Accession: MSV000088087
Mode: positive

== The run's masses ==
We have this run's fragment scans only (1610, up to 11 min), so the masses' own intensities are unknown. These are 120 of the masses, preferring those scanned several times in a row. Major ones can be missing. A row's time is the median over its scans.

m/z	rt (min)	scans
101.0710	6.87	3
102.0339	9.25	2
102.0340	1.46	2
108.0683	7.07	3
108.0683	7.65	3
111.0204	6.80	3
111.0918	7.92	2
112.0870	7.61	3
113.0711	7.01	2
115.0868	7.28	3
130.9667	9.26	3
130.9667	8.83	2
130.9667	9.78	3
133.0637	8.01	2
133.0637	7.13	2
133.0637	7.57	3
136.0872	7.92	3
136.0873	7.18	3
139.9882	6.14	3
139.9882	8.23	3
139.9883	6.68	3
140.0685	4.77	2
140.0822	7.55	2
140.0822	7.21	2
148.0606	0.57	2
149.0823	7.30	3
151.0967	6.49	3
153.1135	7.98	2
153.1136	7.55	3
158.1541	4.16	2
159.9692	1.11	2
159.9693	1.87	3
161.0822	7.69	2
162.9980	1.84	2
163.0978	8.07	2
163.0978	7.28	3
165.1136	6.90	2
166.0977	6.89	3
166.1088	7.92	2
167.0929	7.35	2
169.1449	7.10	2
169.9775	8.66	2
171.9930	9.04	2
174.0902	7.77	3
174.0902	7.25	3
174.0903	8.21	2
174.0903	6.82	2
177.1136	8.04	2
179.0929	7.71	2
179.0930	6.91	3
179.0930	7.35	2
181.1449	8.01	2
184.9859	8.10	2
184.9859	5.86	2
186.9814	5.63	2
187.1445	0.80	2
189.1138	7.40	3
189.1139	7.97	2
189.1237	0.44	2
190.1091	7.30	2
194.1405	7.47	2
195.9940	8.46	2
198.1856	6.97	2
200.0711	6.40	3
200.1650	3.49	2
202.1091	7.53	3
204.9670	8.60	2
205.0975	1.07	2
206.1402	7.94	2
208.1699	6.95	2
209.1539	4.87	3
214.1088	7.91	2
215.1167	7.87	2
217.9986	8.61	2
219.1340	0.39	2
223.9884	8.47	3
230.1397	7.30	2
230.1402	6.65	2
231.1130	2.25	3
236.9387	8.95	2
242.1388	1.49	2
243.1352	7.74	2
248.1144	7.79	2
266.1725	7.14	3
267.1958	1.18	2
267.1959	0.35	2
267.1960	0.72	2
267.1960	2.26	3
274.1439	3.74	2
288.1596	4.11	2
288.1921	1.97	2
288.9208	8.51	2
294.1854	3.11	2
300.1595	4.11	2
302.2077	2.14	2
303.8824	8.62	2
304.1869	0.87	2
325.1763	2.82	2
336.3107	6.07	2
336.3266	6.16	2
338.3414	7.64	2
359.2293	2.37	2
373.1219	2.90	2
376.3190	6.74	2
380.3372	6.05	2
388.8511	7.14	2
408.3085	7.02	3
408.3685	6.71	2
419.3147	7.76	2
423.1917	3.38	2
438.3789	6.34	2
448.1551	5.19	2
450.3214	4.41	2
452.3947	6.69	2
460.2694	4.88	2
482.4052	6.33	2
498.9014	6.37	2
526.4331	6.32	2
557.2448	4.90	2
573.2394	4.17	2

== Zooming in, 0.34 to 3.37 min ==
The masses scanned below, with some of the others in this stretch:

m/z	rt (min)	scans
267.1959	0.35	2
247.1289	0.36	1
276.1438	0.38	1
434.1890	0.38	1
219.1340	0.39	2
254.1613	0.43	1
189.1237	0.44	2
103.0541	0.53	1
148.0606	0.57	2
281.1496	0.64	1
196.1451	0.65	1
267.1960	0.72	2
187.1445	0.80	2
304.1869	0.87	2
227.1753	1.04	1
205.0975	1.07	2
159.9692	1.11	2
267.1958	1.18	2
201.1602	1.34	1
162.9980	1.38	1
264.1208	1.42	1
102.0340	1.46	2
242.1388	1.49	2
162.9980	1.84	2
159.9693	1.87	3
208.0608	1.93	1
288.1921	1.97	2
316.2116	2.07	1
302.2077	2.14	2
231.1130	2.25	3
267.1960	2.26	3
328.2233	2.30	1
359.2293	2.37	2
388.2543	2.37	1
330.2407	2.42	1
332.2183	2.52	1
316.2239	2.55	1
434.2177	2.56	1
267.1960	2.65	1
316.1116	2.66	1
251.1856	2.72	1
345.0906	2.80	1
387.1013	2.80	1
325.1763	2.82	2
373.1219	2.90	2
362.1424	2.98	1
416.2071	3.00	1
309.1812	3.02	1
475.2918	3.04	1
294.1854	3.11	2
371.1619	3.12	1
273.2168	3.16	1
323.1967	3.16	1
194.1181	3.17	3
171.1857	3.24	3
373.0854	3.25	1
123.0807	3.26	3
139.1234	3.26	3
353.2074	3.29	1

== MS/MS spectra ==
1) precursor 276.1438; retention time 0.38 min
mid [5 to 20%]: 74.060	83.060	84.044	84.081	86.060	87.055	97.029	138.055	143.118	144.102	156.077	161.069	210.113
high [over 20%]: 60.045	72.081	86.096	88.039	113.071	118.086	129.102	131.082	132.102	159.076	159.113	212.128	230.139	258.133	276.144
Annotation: The ion is C12H22NO6+. This scan alone may not settle the call.
Ranked candidates for C12H23NO7 [M+H-H2O]+:
CC(C)CC(NC(C=O)C(O)C(O)C(O)CO)C(=O)O (0.20)
CC(C)CC(NCC(=O)C(O)C(O)C(O)CO)C(=O)O (0.05)
other (0.75)
Annotated peaks:
276.144 = C12H22NO6+ precursor
258.133 = C12H20NO5+ (H2O lost)
230.139 = C11H20NO4+ (CH2O2 lost)
212.128 = C11H18NO3+ (CH2O2 + H2O lost)
210.113 = C11H16NO3+
144.102 = C7H14NO2+
138.055 = C7H8NO2+
132.102 = C6H14NO2+
118.086 = C5H12NO2+
97.029 = C5H5O2+
88.039 = C3H6NO2+
86.096 = C5H12N+
86.060 = C4H8NO+
84.081 = C5H10N+
84.044 = C4H6NO+
74.060 = C3H8NO+
72.081 = C4H10N+
60.045 = C2H6NO+

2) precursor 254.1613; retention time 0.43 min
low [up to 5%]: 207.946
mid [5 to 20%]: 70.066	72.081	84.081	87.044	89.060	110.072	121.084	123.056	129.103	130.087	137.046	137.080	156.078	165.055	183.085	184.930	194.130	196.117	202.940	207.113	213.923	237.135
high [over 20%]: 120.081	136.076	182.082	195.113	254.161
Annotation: Tentative composition C11H20N5O2+. Another ion of the same compound would help confirm this.
Annotated peaks:
254.161 = C11H20N5O2+ precursor
237.135 = C11H17N4O2+ (NH3 lost)
195.113 = C10H15N2O2+ (CH5N3 lost)
194.130 = C10H16N3O+ (CH4N2O lost)
156.078 = C6H10N3O2+ (C5H10N2 lost)
137.046 = C5H5N4O+
136.076 = C8H10NO+
130.087 = C6H12NO2+
129.103 = C6H13N2O+
123.056 = C6H7N2O+
120.081 = C8H10N+
110.072 = C5H8N3+
87.044 = C4H7O2+
84.081 = C5H10N+
72.081 = C4H10N+
70.066 = C4H8N+

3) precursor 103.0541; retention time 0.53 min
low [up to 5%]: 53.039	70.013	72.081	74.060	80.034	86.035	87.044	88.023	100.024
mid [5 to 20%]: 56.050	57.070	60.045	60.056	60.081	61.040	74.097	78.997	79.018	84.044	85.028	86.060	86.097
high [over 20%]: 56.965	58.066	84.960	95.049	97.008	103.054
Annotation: Small ions: 53.039 C4H5+.

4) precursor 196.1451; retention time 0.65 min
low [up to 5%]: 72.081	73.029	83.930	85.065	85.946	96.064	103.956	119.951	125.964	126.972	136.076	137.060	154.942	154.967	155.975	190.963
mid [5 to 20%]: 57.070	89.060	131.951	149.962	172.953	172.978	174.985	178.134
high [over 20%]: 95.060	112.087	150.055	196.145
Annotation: Likely formula C10H17N3O ([M+H]+, ion C10H18N3O+). This scan alone may not settle the call.
Annotated peaks:
196.145 = C10H18N3O+ precursor
178.134 = C10H16N3+ (H2O lost)
112.087 = C5H10N3+ (C5H8O lost)
95.060 = C5H7N2+
57.070 = C4H9+

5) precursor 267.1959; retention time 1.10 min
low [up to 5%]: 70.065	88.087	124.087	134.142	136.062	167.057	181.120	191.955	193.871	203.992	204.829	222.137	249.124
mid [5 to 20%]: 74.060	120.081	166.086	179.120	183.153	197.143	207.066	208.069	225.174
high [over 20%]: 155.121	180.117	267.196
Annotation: Small ions: 88.087 C3H10N3+, 74.060 C3H8NO+.

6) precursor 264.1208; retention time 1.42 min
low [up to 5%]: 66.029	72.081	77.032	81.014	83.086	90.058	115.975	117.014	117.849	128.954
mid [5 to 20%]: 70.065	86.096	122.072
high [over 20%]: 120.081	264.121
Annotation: [M+Na]+ of C12H19NO4; best candidate, uncertain: 3-[2-(2-methoxyphenoxy)ethylamino]propane-1,2-diol, COc1ccccc1OCCNCC(O)CO. Another ion of the same compound would help confirm this.
Annotated peaks:
264.121 = C12H19NNaO4+ precursor
120.081 = C8H10N+
86.096 = C5H12N+
83.086 = C6H11+
72.081 = C4H10N+
70.065 = C4H8N+

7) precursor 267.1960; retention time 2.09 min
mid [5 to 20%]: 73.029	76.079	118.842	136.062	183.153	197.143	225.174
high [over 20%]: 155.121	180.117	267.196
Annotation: Small ions: 73.029 C3H5O2+.

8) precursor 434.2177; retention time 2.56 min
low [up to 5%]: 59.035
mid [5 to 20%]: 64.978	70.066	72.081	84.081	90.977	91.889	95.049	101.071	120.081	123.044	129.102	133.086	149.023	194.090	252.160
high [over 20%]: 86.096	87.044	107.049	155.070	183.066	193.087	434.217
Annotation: Small ions: 155.070 C8H11O3+, 133.086 C6H13O3+, 129.102 C6H13N2O+, 123.044 C7H7O2+, 120.081 C8H10N+, 107.049 C7H7O+, 101.071 C4H9N2O+, 95.049 C6H7O+, 87.044 C4H7O2+, 86.096 C5H12N+, 84.081 C5H10N+, 72.081 C4H10N+, 70.066 C4H8N+. Often a marker: 86.096 (leucine or isoleucine immonium); isomers are possible.

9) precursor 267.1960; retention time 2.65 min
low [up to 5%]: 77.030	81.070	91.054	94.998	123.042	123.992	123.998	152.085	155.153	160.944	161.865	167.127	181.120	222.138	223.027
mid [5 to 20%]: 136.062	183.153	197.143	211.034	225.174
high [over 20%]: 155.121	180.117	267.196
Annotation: Small ions: 91.054 C7H7+, 81.070 C6H9+.

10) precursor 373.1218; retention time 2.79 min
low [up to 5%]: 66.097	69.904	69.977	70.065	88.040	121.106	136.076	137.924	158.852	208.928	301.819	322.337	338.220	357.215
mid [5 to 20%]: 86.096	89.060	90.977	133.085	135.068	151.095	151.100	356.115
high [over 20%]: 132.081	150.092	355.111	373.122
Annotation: [M+H]+ of C19H20N2O4S, probably Hydroxypioglitazone, CC(O)c1ccc(CCOc2ccc(CC3SC(=O)NC3=O)cc2)nc1.
Ranked candidates for C19H20N2O4S [M+H]+:
Hydroxypioglitazone, CC(O)c1ccc(CCOc2ccc(CC3SC(=O)NC3=O)cc2)nc1 (0.81)
CCc1ccc(C(O)COc2ccc(CC3SC(=O)NC3=O)cc2)nc1 (0.06)
other (0.13)
Annotated peaks:
373.122 = C19H21N2O4S+ precursor
355.111 = C19H19N2O3S+ (H2O lost)
151.100 = C9H13NO+•
150.092 = C9H12NO+ (piece *CCc1ccc(C(C)O)cn1)
136.076 = C8H10NO+ (piece *Cc1ccc(C(C)O)cn1)
132.081 = C9H10N+
86.096 = C5H12N+

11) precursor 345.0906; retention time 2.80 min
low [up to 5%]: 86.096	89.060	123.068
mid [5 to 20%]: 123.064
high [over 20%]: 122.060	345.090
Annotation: Tentative composition C17H17N2O4S+.
Annotated peaks:
345.090 = C17H17N2O4S+ precursor
122.060 = C7H8NO+

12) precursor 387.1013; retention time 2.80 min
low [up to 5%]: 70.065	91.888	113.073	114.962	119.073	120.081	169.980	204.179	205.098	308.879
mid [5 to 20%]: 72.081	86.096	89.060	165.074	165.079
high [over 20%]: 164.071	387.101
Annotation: [M+H]+ of C19H18N2O5S; best candidate, uncertain: O=C(O)Cc1ccc(CCOc2ccc(CC3SC(=O)NC3=O)cc2)nc1.
Ranked candidates for C19H18N2O5S [M+H]+:
O=C(O)Cc1ccc(CCOc2ccc(CC3SC(=O)NC3=O)cc2)nc1 (0.62)
other (0.38)
Annotated peaks:
387.101 = C19H19N2O5S+ precursor
164.071 = C9H10NO2+
86.096 = C5H12N+
72.081 = C4H10N+

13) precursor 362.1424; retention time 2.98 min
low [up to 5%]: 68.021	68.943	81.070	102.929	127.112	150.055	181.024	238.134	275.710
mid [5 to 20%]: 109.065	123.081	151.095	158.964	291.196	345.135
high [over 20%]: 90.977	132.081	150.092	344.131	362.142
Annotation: Precursor loses H2O to 344.131. Small ions: 150.092 C9H12NO+, 132.081 C9H10N+, 123.081 C8H11O+, 109.065 C7H9O+.

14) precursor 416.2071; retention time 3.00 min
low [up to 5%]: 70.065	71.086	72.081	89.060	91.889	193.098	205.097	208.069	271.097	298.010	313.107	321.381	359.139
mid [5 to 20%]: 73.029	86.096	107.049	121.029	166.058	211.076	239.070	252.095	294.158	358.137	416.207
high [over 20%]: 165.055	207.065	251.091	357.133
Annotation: Tentative composition C23H30NO6+.
Annotated peaks:
416.207 = C23H30NO6+ precursor
357.133 = C20H21O6+ (C3H9N lost)
251.091 = C13H15O5+
239.070 = C15H11O3+
211.076 = C14H11O2+
207.065 = C11H11O4+
165.055 = C9H9O3+
121.029 = C7H5O2+
107.049 = C7H7O+
86.096 = C5H12N+
73.029 = C3H5O2+
70.065 = C4H8N+

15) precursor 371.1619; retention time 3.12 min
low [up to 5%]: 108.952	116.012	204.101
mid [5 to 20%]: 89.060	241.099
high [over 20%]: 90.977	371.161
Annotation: Tentative composition C20H28KO4+. Another ion of the same compound would help confirm this.

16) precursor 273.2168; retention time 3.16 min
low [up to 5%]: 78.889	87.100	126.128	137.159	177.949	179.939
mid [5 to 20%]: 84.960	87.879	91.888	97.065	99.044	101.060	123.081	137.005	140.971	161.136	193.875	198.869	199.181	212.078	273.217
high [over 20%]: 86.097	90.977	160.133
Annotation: Small ions: 160.133 C8H18NO2+, 101.060 C5H9O2+, 99.044 C5H7O2+, 97.065 C6H9O+, 86.097 C5H12N+. Often a marker: 86.097 (leucine or isoleucine immonium); isomers are possible.

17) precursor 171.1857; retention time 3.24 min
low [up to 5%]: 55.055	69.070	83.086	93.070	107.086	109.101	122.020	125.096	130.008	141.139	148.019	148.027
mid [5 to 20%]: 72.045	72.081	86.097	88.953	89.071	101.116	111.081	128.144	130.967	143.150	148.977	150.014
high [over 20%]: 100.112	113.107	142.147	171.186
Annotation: Likely formula C10H22N2 ([M+H]+, ion C10H23N2+).
Ranked candidates for C10H22N2 [M+H]+:
N,N,N',N'-tetraethylethene-1,2-diamine, CCN(C=CN(CC)CC)CC (0.15)
other (0.85)
Annotated peaks:
171.186 = C10H23N2+ precursor
128.144 = C8H18N+ (C2H5N lost)
113.107 = C6H13N2+ (C4H10 lost)
100.112 = C6H14N+ (C4H9N lost)
86.097 = C5H12N+ (C5H11N lost)
72.081 = C4H10N+ (C6H13N lost)

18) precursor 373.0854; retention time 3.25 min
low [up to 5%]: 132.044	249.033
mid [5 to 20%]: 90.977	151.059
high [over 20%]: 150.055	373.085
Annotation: [M+H]+ of C18H16N2O5S, probably O=C1NC(=O)C(Cc2ccc(OCCc3ccc(C(=O)O)cn3)cc2)S1.
Ranked candidates for C18H16N2O5S [M+H]+:
O=C1NC(=O)C(Cc2ccc(OCCc3ccc(C(=O)O)cn3)cc2)S1 (0.77)
other (0.23)
Annotated peaks:
373.085 = C18H17N2O5S+ precursor
150.055 = C8H8NO2+ (piece *CCc1ccc(C(=O)O)cn1)

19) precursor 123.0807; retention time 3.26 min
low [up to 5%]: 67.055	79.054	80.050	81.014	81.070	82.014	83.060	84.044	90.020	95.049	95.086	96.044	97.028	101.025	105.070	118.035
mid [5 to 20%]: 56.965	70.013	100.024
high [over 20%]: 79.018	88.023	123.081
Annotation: Likely formula C8H10O ([M+H]+, ion C8H11O+).

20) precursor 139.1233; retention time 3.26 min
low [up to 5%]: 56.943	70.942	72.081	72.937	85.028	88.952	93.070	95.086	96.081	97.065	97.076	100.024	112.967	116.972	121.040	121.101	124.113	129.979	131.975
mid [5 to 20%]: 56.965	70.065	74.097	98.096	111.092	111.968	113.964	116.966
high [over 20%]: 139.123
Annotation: Tentative composition C8H15N2+. This spectrum alone may not be enough to confirm it.

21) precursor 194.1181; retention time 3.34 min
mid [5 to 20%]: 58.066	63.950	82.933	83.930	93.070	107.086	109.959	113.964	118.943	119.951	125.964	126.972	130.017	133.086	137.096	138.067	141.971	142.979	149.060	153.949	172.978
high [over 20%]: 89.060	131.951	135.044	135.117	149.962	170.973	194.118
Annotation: Tentative composition C11H16NO2+. This scan alone may not settle the call.

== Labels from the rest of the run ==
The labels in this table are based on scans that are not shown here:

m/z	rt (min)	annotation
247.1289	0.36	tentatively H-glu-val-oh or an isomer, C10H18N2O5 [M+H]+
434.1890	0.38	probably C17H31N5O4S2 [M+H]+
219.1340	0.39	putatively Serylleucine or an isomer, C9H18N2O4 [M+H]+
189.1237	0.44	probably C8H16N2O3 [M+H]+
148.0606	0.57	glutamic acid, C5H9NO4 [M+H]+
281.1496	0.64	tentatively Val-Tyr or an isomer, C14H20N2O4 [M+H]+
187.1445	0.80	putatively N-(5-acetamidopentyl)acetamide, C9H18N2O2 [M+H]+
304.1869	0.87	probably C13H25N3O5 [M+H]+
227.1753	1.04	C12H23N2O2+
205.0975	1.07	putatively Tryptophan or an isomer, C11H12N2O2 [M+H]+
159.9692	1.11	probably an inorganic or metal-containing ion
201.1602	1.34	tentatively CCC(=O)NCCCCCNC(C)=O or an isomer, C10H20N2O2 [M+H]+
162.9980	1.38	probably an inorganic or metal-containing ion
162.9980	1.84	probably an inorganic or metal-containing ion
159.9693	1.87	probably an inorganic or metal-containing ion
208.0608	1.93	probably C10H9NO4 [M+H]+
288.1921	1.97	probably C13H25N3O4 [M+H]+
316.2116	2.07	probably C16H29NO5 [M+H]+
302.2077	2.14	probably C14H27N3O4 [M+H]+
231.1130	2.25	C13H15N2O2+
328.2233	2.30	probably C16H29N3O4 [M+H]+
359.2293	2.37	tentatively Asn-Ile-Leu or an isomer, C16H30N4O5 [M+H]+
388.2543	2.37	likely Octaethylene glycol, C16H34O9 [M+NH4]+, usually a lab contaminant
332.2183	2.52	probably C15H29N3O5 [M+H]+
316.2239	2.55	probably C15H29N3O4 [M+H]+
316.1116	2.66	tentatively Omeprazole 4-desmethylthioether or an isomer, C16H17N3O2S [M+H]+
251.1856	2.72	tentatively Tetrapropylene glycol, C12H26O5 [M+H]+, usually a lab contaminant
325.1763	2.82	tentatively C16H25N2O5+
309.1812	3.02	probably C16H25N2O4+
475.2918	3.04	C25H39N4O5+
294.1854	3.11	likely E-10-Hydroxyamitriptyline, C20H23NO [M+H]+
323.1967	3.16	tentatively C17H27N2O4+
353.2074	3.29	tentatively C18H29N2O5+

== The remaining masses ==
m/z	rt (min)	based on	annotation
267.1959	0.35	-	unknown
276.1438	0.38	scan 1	probably C12H22NO6+
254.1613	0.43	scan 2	tentatively C11H20N5O2+
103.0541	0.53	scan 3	unknown
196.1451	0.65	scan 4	probably C10H17N3O [M+H]+
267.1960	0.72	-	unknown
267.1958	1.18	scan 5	unknown
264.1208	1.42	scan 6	tentatively 3-[2-(2-methoxyphenoxy)ethylamino]propane-1,2-diol, C12H19NO4 [M+Na]+
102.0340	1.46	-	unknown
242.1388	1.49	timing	probably [M+H]+ of the molecule that gives 264.1208 (C12H19NO4)
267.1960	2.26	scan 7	unknown
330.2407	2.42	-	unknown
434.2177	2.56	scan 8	unknown
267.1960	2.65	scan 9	unknown
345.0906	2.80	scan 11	tentatively C17H17N2O4S+
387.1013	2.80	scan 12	tentatively O=C(O)Cc1ccc(CCOc2ccc(CC3SC(=O)NC3=O)cc2)nc1, C19H18N2O5S [M+H]+
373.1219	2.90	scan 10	likely Hydroxypioglitazone, C19H20N2O4S [M+H]+
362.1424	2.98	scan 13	unknown
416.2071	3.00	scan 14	tentatively C23H30NO6+
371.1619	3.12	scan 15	tentatively C20H28KO4+
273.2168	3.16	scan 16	unknown
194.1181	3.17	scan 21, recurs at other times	tentatively C11H16NO2+ (perhaps background, or a peak's tail)
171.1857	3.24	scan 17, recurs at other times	probably C10H22N2 [M+H]+ (perhaps background, or a peak's tail)
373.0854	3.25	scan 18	likely O=C1NC(=O)C(Cc2ccc(OCCc3ccc(C(=O)O)cn3)cc2)S1, C18H16N2O5S [M+H]+
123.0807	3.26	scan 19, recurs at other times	probably C8H10O [M+H]+ (perhaps background, or a peak's tail)
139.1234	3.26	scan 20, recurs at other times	tentatively C8H15N2+ (perhaps background, or a peak's tail)

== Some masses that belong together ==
- At 1.42 min, 2 masses probably come from one molecule, tentatively 3-[2-(2-methoxyphenoxy)ethylamino]propane-1,2-diol (C12H19NO4): 264.1208 [M+Na]+ and 242.1388 [M+H]+.